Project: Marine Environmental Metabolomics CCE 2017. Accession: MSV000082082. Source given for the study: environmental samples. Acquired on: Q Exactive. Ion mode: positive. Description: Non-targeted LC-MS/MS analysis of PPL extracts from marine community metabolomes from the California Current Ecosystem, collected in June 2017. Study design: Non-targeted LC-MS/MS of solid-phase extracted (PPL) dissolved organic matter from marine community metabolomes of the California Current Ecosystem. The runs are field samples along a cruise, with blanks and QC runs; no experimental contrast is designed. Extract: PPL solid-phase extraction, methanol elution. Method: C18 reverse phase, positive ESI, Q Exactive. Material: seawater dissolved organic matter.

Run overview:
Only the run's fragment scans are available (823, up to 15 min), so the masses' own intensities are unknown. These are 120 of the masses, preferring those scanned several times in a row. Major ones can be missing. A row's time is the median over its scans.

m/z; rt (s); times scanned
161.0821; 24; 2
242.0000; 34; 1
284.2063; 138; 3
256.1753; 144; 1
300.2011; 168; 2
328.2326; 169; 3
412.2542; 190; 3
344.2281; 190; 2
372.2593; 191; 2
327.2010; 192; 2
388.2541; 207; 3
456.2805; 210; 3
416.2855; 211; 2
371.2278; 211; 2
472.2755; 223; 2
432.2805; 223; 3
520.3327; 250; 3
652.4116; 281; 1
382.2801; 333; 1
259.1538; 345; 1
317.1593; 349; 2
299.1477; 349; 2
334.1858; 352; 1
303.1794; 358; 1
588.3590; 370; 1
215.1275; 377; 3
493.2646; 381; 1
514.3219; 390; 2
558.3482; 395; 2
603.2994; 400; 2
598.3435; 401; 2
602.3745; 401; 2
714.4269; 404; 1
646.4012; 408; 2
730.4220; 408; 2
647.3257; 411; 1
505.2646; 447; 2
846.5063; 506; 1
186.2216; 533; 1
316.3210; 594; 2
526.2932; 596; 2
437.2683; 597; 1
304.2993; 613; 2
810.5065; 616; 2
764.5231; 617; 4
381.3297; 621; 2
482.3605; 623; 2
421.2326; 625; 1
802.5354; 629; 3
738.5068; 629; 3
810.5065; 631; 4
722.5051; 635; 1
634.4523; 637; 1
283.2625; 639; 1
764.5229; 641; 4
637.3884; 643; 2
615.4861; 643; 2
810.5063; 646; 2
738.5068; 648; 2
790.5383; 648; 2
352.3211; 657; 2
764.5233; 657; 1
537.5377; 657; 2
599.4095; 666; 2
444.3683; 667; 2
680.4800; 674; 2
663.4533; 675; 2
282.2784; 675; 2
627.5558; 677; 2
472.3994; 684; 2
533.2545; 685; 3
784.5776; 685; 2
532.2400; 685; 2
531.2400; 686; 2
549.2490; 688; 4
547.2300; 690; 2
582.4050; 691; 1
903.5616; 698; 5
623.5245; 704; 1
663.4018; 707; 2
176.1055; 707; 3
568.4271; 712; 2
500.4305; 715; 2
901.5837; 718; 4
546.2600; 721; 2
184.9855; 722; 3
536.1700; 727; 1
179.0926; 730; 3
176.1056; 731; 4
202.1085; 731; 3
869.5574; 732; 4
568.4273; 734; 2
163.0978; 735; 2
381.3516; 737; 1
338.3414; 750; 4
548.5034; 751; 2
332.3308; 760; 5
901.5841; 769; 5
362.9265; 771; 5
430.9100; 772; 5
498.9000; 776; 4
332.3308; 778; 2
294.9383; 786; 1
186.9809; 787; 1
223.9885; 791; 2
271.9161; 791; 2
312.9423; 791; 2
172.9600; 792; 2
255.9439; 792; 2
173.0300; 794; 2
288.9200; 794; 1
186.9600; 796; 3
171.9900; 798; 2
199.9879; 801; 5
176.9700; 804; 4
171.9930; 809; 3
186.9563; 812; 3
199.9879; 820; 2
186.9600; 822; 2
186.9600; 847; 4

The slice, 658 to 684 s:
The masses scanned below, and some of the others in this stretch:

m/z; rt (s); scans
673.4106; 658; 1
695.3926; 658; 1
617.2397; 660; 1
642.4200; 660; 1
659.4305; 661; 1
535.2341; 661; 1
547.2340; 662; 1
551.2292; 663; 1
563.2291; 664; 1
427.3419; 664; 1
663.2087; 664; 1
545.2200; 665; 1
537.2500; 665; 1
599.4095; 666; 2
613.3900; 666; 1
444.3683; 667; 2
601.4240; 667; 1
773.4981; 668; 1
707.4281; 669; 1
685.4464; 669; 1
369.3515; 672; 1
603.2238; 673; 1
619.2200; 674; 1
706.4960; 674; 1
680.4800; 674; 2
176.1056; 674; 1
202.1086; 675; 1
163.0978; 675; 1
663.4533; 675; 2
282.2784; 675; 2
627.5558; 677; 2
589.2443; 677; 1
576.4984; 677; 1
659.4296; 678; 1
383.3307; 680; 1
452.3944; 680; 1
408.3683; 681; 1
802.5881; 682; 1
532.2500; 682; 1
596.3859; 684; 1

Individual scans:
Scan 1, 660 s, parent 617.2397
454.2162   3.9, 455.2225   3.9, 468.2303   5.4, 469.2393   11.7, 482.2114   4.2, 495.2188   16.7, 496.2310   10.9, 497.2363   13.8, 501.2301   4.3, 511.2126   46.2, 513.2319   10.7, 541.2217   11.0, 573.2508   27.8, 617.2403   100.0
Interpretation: Tentative composition C36H33N4O6+. Estimated probability 0.64.
Peak formulas, by exact mass: 454.2162 = C33H28NO+ | 482.2114 = C34H28NO2+ | 495.2188 = C33H27N4O+ | 497.2363 = C35H31NO2+• | 513.2319 = C35H31NO3+• | 573.2508 = C35H33N4O4+ (loss of CO2) | 617.2403 = precursor

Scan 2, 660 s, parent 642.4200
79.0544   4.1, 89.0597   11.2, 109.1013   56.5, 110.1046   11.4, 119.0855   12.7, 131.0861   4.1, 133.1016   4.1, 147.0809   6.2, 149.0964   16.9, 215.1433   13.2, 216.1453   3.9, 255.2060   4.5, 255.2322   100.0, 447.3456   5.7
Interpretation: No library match. Tentative formulas, best first: C34H60NO10+ 0.42. Fragments with one fitting formula: 149.0964 C10H13O+, 119.0855 C9H11+, 109.1013 C8H13+, 89.0597 C4H9O2+.

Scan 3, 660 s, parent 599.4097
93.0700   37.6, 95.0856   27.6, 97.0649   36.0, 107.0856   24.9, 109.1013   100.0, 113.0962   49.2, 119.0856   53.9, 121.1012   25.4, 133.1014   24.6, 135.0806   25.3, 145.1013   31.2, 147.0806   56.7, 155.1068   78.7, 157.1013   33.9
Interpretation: Composition C40H55O4+; not identified further. Estimated probability 0.92. Class: Prenol lipids.
Peak formulas, by exact mass: 93.0700 = C7H9+ | 95.0856 = C7H11+ | 97.0649 = C6H9O+ | 107.0856 = C8H11+ | 109.1013 = C8H13+ | 113.0962 = C7H13O+ | 119.0856 = C9H11+ | 121.1012 = C9H13+ | 133.1014 = C10H13+ | 135.0806 = C9H11O+ | 145.1013 = C11H13+ | 147.0806 = C10H11O+ | 155.1068 = C9H15O2+ | 157.1013 = C12H13+

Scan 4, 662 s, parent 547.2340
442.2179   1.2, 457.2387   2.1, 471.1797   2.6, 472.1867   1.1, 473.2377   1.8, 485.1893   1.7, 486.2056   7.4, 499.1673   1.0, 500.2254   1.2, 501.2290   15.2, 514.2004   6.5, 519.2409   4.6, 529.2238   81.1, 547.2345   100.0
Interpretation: C33H31N4O4+; most likely C33H30N4O4 as [M+H]+. No structure assigned. Estimated probability 0.73.
Ranked candidates for C33H30N4O4 [M+H]+: C=CC1=C(C)c2cc3[nH]c(cc4nc5c6c7[nH]c(cc1n2)c(C)c7C(=O)OC6(O)C(=O)CCC5C4C)c(C)c3C=C (in silico) (11%) | none of these (89%)
Peak formulas, by exact mass: 501.2290 = C32H29N4O2+ (loss of CH2O2) | 519.2409 = C32H31N4O3+ (loss of CO) | 529.2238 = C33H29N4O3+ (loss of H2O) | 547.2345 = precursor

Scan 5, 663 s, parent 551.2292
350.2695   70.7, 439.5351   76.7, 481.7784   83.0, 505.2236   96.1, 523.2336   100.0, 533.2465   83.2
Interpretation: Tentative composition C32H31N4O5+.

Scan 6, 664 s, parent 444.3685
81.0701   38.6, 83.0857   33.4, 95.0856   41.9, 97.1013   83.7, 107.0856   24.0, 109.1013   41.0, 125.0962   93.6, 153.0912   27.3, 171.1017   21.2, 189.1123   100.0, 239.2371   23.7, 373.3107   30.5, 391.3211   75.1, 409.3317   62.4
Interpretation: Composition C25H50NO5+; not identified further. Estimated probability 0.97.
Peak formulas, by exact mass: 81.0701 = C6H9+ | 83.0857 = C6H11+ | 95.0856 = C7H11+ | 97.1013 = C7H13+ | 107.0856 = C8H11+ | 109.1013 = C8H13+ | 125.0962 = C8H13O+ | 153.0912 = C9H13O2+ | 171.1017 = C9H15O3+ | 189.1123 = C9H17O4+ | 239.2371 = C16H31O+ | 373.3107 = C25H41O2+ | 391.3211 = C25H43O3+ (loss of 2 H2O + NH3) | 409.3317 = C25H45O4+ (loss of H2O + NH3)

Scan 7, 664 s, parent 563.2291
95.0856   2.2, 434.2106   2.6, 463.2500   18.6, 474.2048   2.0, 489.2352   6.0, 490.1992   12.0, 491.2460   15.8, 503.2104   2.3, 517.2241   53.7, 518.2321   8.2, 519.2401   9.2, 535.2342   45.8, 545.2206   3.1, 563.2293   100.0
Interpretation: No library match. Tentative formulas, best first: C20H39N2O16+ 0.61; C33H31N4O5+ 0.22. If right, neutral C20H38N2O16, [M+H]+. If C20H39N2O16+: peaks explained: 545.2206 C20H37N2O15+, 535.2342 C19H39N2O15+, 519.2401 C19H39N2O14+, 517.2241 C19H37N2O14+, 503.2104 C18H35N2O14+, 491.2460 C18H39N2O13+, 463.2500 C17H39N2O12+, 95.0856 C7H11+. Neutral losses: CO to 535.2342, CO2 to 519.2401, CH2O2 to 517.2241.

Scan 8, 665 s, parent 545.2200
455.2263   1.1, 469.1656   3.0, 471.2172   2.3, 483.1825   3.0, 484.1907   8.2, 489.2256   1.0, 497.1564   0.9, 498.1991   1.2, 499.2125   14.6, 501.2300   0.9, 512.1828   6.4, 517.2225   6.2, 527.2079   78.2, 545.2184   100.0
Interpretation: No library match. Tentative formulas, best first: C33H29N4O4+ 0.09.

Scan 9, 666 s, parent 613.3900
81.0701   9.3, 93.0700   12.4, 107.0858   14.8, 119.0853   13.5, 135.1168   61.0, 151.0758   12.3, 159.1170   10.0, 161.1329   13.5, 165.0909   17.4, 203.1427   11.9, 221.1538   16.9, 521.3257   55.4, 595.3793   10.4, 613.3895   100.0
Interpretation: C40H53O5+; most likely C40H52O5 as [M+H]+. No structure assigned. A better scan would help confirm this. Estimated probability 0.73.
Ranked candidates for C40H52O5 [M+H]+: CC(=O)CC1CC(C)C(C)(CC(=O)C(C)=CC=CC(C)=CC=CC=C(C)C=CC=C(C)C#CC2=C(C)C(=O)C(O)CC2(C)C)O1 (in silico) (14%) | none of these (86%)
Peak formulas, by exact mass: 81.0701 = C6H9+ | 93.0700 = C7H9+ | 107.0858 = C8H11+ | 119.0853 = C9H11+ | 135.1168 = C10H15+ | 151.0758 = C9H11O2+ | 159.1170 = C12H15+ | 161.1329 = C12H17+ | 165.0909 = C10H13O2+ | 203.1427 = C14H19O+ | 221.1538 = C14H21O2+ | 521.3257 = C33H45O5+ (loss of C7H8) | 595.3793 = C40H51O4+ (loss of H2O) | 613.3895 = precursor

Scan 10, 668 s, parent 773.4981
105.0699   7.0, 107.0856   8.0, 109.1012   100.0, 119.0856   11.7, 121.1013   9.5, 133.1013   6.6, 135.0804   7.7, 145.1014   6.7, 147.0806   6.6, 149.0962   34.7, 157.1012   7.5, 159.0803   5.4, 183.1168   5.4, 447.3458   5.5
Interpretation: [M+H]+ of C48H68O8; a weak lead is 19'-Hexanoyloxyfucoxanthin, CCCCCC(=O)OCC(C=C=C1C(C)(C)CC(OC(C)=O)CC1(C)O)=CC=CC(C)=CC=CC=C(C)C=CC=C(C)C(=O)CC12OC1(C)CC(O)CC2(C)C or something close to it. Estimated probability 0.51. Class: Prenol lipids.
Ranked candidates for C48H68O8 [M+H]+: 19'-Hexanoyloxyfucoxanthin, CCCCCC(=O)OCC(C=C=C1C(C)(C)CC(OC(C)=O)CC1(C)O)=CC=CC(C)=CC=CC=C(C)C=CC=C(C)C(=O)CC12OC1(C)CC(O)CC2(C)C (35%) | none of these (65%)
Peak formulas, by exact mass: 105.0699 = C8H9+ | 107.0856 = C8H11+ | 109.1012 = C8H13+ | 119.0856 = C9H11+ | 121.1013 = C9H13+ | 133.1013 = C10H13+ | 135.0804 = C9H11O+ | 145.1014 = C11H13+ | 147.0806 = C10H11O+ | 149.0962 = C10H13O+ | 157.1012 = C12H13+ | 159.0803 = C11H11O+ | 183.1168 = C14H15+ | 447.3458 = C28H47O4+

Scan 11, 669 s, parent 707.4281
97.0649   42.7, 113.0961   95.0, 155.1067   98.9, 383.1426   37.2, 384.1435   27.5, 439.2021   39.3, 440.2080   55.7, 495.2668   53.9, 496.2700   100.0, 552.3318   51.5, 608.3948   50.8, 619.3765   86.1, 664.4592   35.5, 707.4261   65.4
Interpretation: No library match. Formula: undetermined. Fragments with one fitting formula: 155.1067 C9H15O2+, 113.0961 C7H13O+, 97.0649 C6H9O+.

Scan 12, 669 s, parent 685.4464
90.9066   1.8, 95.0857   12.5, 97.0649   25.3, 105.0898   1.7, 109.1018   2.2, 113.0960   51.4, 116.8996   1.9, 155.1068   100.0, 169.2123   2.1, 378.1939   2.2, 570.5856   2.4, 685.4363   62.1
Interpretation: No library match. Tentative formulas, best first: C44H61O6+ 0.74. If right, neutral C44H60O6, [M+H]+. If C44H61O6+: fragment formulas: 155.1068 C9H15O2+, 113.0960 C7H13O+, 97.0649 C6H9O+, 95.0857 C7H11+.

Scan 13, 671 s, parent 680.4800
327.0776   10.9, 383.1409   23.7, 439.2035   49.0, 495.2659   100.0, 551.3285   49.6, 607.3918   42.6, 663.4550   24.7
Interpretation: Likely Tris(2,4-di-tert-butylphenyl)phosphate, CC(C)(C)c1ccc(OP(=O)(Oc2ccc(C(C)(C)C)cc2C(C)(C)C)Oc2ccc(C(C)(C)C)cc2C(C)(C)C)c(C(C)(C)C)c1 (C42H63O4P, [M+NH4]+). Estimated probability 0.84. Class: Organic phosphoric acids and derivatives.
Ranked candidates for C42H63O4P [M+NH4]+: Tris(2,4-di-tert-butylphenyl)phosphate, CC(C)(C)c1ccc(OP(=O)(Oc2ccc(C(C)(C)C)cc2C(C)(C)C)Oc2ccc(C(C)(C)C)cc2C(C)(C)C)c(C(C)(C)C)c1 (84%) | none of these (16%)
Peak formulas, by exact mass: 327.0776 = C18H16O4P+ | 383.1409 = C22H24O4P+ | 439.2035 = C26H32O4P+ | 495.2659 = C30H40O4P+ | 551.3285 = C34H48O4P+ | 607.3918 = C38H56O4P+ (loss of C4H11N) | 663.4550 = C42H64O4P+ (loss of NH3)

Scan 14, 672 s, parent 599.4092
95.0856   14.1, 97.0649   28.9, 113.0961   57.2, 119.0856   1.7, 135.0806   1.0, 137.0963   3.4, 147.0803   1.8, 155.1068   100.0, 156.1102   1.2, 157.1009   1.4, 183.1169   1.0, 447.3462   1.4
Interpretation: Tentative composition C40H55O4+. Estimated probability 0.67.
Peak formulas, by exact mass: 95.0856 = C7H11+ | 97.0649 = C6H9O+ | 113.0961 = C7H13O+ | 155.1068 = C9H15O2+

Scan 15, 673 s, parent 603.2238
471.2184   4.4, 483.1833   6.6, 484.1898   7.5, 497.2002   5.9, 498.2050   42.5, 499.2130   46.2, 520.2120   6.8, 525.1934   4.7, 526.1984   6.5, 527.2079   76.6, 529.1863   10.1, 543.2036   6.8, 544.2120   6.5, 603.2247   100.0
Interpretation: Tentative composition C35H31N4O6+. Estimated probability 0.57.
Ranked candidates for C35H30N4O6 [M+H]+: C=CC1=C(C)C2=NC1=CC1=C(C)C3=C(O)C(O)(C(=O)OC)C(=C4N=C(C=c5[nH]c(c(C=C)c5C)=C2)C(C)=C4C=CC(=O)O)C3=N1 (46%) | none of these (54%)
Peak formulas, by exact mass: 484.1898 = C33H26NO3+ | 520.2120 = C33H30NO5+ (loss of C2HN3O) | 525.1934 = C33H25N4O3+ (loss of C2H6O3) | 526.1984 = C30H28N3O6+ (loss of C5H3N) | 527.2079 = C33H27N4O3+ (loss of C2H4O3) | 529.1863 = C32H25N4O4+ (loss of C3H6O2) | 543.2036 = C33H27N4O4+ (loss of C2H4O2) | 603.2247 = precursor

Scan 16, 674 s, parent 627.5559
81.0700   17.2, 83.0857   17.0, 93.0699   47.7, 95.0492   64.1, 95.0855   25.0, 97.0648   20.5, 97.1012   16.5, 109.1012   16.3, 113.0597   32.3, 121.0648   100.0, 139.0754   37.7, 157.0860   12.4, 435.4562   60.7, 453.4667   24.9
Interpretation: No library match. Tentative formulas, best first: C38H75O6+ 0.86. If right, neutral C38H74O6, [M+H]+. If C38H75O6+: peaks explained: 453.4667 C30H61O2+, 435.4562 C30H59O+, 157.0860 C8H13O3+, 139.0754 C8H11O2+, 121.0648 C8H9O+, 113.0597 C6H9O2+, 109.1012 C8H13+, 97.1012 C7H13+, 97.0648 C6H9O+, 95.0855 C7H11+, 95.0492 C6H7O+, 93.0699 C7H9+, 83.0857 C6H11+, 81.0700 C6H9+.

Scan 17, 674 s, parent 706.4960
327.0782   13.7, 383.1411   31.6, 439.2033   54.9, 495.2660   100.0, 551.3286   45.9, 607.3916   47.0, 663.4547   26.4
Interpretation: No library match. Tentative formulas, best first: C44H69NO4P+ 0.17.

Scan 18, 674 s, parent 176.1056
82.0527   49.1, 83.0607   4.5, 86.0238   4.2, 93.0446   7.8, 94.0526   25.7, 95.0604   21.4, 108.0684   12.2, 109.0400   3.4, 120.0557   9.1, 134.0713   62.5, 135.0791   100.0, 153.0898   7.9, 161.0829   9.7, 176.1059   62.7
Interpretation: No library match. Formula: undetermined. Fragments with one fitting formula: 134.0713 C7H8N3+, 120.0557 C6H6N3+.

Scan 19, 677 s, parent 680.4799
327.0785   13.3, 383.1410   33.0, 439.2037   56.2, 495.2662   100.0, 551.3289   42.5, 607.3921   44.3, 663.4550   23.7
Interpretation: Likely Tris(2,4-di-tert-butylphenyl)phosphate, CC(C)(C)c1ccc(OP(=O)(Oc2ccc(C(C)(C)C)cc2C(C)(C)C)Oc2ccc(C(C)(C)C)cc2C(C)(C)C)c(C(C)(C)C)c1 (C42H63O4P, [M+NH4]+). Estimated probability 0.84. Class: Organic phosphoric acids and derivatives.
Ranked candidates for C42H63O4P [M+NH4]+: Tris(2,4-di-tert-butylphenyl)phosphate, CC(C)(C)c1ccc(OP(=O)(Oc2ccc(C(C)(C)C)cc2C(C)(C)C)Oc2ccc(C(C)(C)C)cc2C(C)(C)C)c(C(C)(C)C)c1 (84%) | none of these (16%)
Peak formulas, by exact mass: 327.0785 = C18H16O4P+ | 383.1410 = C22H24O4P+ | 439.2037 = C26H32O4P+ | 495.2662 = C30H40O4P+ | 551.3289 = C34H48O4P+ | 607.3921 = C38H56O4P+ (loss of C4H11N) | 663.4550 = C42H64O4P+ (loss of NH3)

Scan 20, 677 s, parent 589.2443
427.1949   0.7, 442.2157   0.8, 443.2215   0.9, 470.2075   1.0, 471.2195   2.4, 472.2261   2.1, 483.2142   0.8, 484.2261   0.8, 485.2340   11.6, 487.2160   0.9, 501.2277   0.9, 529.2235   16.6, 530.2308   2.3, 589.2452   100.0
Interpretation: Tentative composition C35H33N4O5+. Estimated probability 0.54.
Ranked candidates for C35H32N4O5 [M+H]+: C=CC1=C(C)c2cc3[nH]c(c(C=CC(=O)O)c3C)c3c4nc(cc5[nH]c(cc1n2)c(C)c5CC)C(C)=C4C(=O)C3C(=O)OC (27%) | none of these (73%)
Peak formulas, by exact mass: 442.2157 = C32H28NO+ | 470.2075 = C28H28N3O4+ | 501.2277 = C32H29N4O2+ (loss of C3H4O3) | 529.2235 = C33H29N4O3+ (loss of C2H4O2) | 589.2452 = precursor

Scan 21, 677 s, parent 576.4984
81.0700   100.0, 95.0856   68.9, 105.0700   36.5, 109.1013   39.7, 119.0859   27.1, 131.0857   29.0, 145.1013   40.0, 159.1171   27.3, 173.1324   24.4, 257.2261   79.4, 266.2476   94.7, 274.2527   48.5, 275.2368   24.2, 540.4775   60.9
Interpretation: A weak lead: Cer 36:4;O3, C36H65NO4, [M+H]+. Estimated probability 0.68.
Peak formulas, by exact mass: 81.0700 = C6H9+ | 95.0856 = C7H11+ | 105.0700 = C8H9+ | 109.1013 = C8H13+ | 119.0859 = C9H11+ | 131.0857 = C10H11+ | 145.1013 = C11H13+ | 159.1171 = C12H15+ | 173.1324 = C13H17+ | 257.2261 = C19H29+ | 266.2476 = C17H32NO+ | 274.2527 = C19H32N+ | 275.2368 = C19H31O+ | 540.4775 = C36H62NO2+ (loss of 2 H2O)

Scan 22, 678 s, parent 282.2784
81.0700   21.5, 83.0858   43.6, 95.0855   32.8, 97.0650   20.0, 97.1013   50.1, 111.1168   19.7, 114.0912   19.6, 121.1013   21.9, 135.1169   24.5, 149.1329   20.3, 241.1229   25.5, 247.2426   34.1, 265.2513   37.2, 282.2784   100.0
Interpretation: Composition C18H36NO+; not identified further. Estimated probability 1.00. Class: Fatty Acyls. Possibly formed in the source.
Peak formulas, by exact mass: 81.0700 = C6H9+ | 83.0858 = C6H11+ | 95.0855 = C7H11+ | 97.0650 = C6H9O+ | 97.1013 = C7H13+ | 111.1168 = C8H15+ | 114.0912 = C6H12NO+ | 121.1013 = C9H13+ | 135.1169 = C10H15+ | 149.1329 = C11H17+ | 247.2426 = C18H31+ (loss of H2O + NH3) | 282.2784 = precursor

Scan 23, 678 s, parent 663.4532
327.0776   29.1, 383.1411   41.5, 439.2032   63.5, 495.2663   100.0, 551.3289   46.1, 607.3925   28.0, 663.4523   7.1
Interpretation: Comes out with scan 13, and together they fit one molecule, C42H63O4P, as [M+NH4]+ there and [M+H]+ here. Likely Tris(2,4-di-tert-butylphenyl)phosphate, CC(C)(C)c1ccc(OP(=O)(Oc2ccc(C(C)(C)C)cc2C(C)(C)C)Oc2ccc(C(C)(C)C)cc2C(C)(C)C)c(C(C)(C)C)c1 (C42H63O4P, [M+H]+). Estimated probability 0.77. Class: Organic phosphoric acids and derivatives.
Ranked candidates for C42H63O4P [M+H]+: Tris(2,4-di-tert-butylphenyl)phosphate, CC(C)(C)c1ccc(OP(=O)(Oc2ccc(C(C)(C)C)cc2C(C)(C)C)Oc2ccc(C(C)(C)C)cc2C(C)(C)C)c(C(C)(C)C)c1 (77%) | tris(3,5-ditert-butylphenyl) phosphate, CC(C)(C)c1cc(OP(=O)(Oc2cc(C(C)(C)C)cc(C(C)(C)C)c2)Oc2cc(C(C)(C)C)cc(C(C)(C)C)c2)cc(C(C)(C)C)c1 (4%) | none of these (19%)
Peak formulas, by exact mass: 327.0776 = C18H16O4P+ | 383.1411 = C22H24O4P+ | 439.2032 = C26H32O4P+ | 495.2663 = C30H40O4P+ | 551.3289 = C34H48O4P+ | 607.3925 = C38H56O4P+ (loss of C4H8) | 663.4523 = precursor

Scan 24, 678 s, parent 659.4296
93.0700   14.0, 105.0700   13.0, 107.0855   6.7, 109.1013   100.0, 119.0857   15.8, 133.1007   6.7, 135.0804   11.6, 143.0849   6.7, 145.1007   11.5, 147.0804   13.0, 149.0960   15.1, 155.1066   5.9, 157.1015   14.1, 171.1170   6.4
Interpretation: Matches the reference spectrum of Fucoxanthin. Formula C42H58O6, ion [M+H]+, structure CC(=O)OC1CC(C)(C)C(=C=CC(C)=CC=CC(C)=CC=CC=C(C)C=CC=C(C)C(=O)CC23OC2(C)CC(O)CC3(C)C)C(C)(O)C1. (Lipids and lipid-like molecules / Prenol lipids).
Peak formulas, by exact mass: 93.0700 = C7H9+ | 105.0700 = C8H9+ | 107.0855 = C8H11+ | 109.1013 = C8H13+ | 119.0857 = C9H11+ | 133.1007 = C10H13+ | 135.0804 = C9H11O+ | 143.0849 = C11H11+ | 145.1007 = C11H13+ | 147.0804 = C10H11O+ | 149.0960 = C10H13O+ | 157.1015 = C12H13+ | 171.1170 = C13H15+

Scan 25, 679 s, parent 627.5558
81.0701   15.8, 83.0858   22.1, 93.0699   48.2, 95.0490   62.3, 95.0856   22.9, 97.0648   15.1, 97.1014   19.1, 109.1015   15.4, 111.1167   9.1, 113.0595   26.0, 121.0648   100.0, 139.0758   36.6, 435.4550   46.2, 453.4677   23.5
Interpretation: Level 4: C38H74O6 | [M+H]+.
Peak formulas, by exact mass: 81.0701 = C6H9+ | 83.0858 = C6H11+ | 93.0699 = C7H9+ | 95.0490 = C6H7O+ | 95.0856 = C7H11+ | 97.0648 = C6H9O+ | 97.1014 = C7H13+ | 109.1015 = C8H13+ | 111.1167 = C8H15+ | 113.0595 = C6H9O2+ | 121.0648 = C8H9O+ | 139.0758 = C8H11O2+ | 435.4550 = C30H59O+ | 453.4677 = C30H61O2+

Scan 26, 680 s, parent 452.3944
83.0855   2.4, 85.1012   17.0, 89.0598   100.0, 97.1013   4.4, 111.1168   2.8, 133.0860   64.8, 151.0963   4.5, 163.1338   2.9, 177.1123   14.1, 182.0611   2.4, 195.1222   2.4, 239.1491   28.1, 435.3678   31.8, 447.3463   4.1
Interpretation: [M+NH4]+ of C24H50O6; probably CCCCCCCCCCCCCCOCCOCCOCCOCCOCCO or a near isomer. Estimated probability 0.73. Class: Organooxygen compounds.
Peak formulas, by exact mass: 85.1012 = C6H13+ | 97.1013 = C7H13+ | 151.0963 = C6H15O4+ | 239.1491 = C10H23O6+ | 435.3678 = C24H51O6+ (loss of NH3)

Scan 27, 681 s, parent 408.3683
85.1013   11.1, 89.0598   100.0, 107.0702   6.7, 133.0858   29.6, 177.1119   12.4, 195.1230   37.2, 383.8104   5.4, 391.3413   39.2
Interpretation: [M+NH4]+ of C22H46O5; a weak lead is 2-[2-[2-(2-tetradecoxyethoxy)ethoxy]ethoxy]ethanol, CCCCCCCCCCCCCCOCCOCCOCCOCCO or something close to it. Estimated probability 0.68. Class: Organooxygen compounds.
Peak formulas, by exact mass: 85.1013 = C6H13+ | 107.0702 = C4H11O3+ | 195.1230 = C8H19O5+ | 391.3413 = C22H47O5+ (loss of NH3)

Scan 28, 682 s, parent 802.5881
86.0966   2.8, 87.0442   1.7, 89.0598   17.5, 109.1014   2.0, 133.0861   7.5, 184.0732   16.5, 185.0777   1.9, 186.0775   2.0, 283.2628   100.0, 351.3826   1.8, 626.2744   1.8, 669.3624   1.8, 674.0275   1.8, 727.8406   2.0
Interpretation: [M+NH4]+ of C40H80O14; a weak lead is CCCCCCCCCCCCCCCC(=O)OCCOCCOCCOCCOCCOCCOCCOCCOCCOCCOCCOCCO or something close to it. Estimated probability 0.69.
Peak formulas, by exact mass: 89.0598 = C4H9O2+ | 133.0861 = C6H13O3+ | 283.2628 = C18H35O2+

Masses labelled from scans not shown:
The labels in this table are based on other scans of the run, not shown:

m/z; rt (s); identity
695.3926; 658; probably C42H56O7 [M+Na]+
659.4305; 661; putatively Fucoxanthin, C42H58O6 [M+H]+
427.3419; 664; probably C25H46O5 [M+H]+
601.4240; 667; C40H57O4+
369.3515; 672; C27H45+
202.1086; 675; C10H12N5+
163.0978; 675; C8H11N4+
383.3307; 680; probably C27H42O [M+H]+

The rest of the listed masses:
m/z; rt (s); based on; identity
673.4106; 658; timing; probably [M+H]+ of the molecule that gives 695.3926 (C42H56O7)
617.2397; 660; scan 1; tentatively C36H33N4O6+
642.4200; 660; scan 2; unknown
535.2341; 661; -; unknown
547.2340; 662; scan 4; probably C33H30N4O4 [M+H]+
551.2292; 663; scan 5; tentatively C32H31N4O5+
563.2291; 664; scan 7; unknown
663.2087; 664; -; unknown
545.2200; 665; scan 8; unknown
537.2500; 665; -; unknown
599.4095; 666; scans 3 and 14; C40H55O4+
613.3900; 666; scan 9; probably C40H52O5 [M+H]+
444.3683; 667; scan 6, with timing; probably [M+NH4]+ of the molecule that gives 427.3419 (C25H46O5)
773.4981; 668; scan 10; tentatively 19'-Hexanoyloxyfucoxanthin or an isomer, C48H68O8 [M+H]+
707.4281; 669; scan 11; unknown
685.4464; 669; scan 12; unknown
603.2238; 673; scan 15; tentatively C35H31N4O6+
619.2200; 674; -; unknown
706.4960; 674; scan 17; unknown
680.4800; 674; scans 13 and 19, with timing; probably [M+NH4]+ of the molecule that gives 663.4533 (likely Tris(2,4-di-tert-butylphenyl)phosphate), usually a lab contaminant
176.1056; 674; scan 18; unknown
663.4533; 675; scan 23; likely Tris(2,4-di-tert-butylphenyl)phosphate, C42H63O4P [M+H]+, usually a lab contaminant
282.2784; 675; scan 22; C18H36NO+
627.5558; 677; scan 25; probably C38H74O6 [M+H]+
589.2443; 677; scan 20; tentatively C35H33N4O5+
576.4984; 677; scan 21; tentatively Cer 36:4;O3, C36H65NO4 [M+H]+
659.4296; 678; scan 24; putatively Fucoxanthin, C42H58O6 [M+H]+
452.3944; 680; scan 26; likely CCCCCCCCCCCCCCOCCOCCOCCOCCOCCO or an isomer, C24H50O6 [M+NH4]+, usually a lab contaminant
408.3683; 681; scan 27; tentatively 2-[2-[2-(2-tetradecoxyethoxy)ethoxy]ethoxy]ethanol or an isomer, C22H46O5 [M+NH4]+, usually a lab contaminant
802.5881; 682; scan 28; tentatively CCCCCCCCCCCCCCCC(=O)OCCOCCOCCOCCOCCOCCOCCOCCOCCOCCOCCOCCO or an isomer, C40H80O14 [M+NH4]+, usually a lab contaminant
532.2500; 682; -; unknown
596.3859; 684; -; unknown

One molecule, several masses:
- At 658 s, 2 masses probably come from one molecule, C42H56O7: 695.3926 [M+Na]+ and 673.4106 [M+H]+.
- At 664 s, 2 masses probably come from one molecule, C25H46O5: 427.3419 [M+H]+ and 444.3683 [M+NH4]+.
- At 675 s, 2 masses probably come from one molecule, likely Tris(2,4-di-tert-butylphenyl)phosphate (C42H63O4P), usually a lab contaminant: 663.4533 [M+H]+ and 680.4800 [M+NH4]+.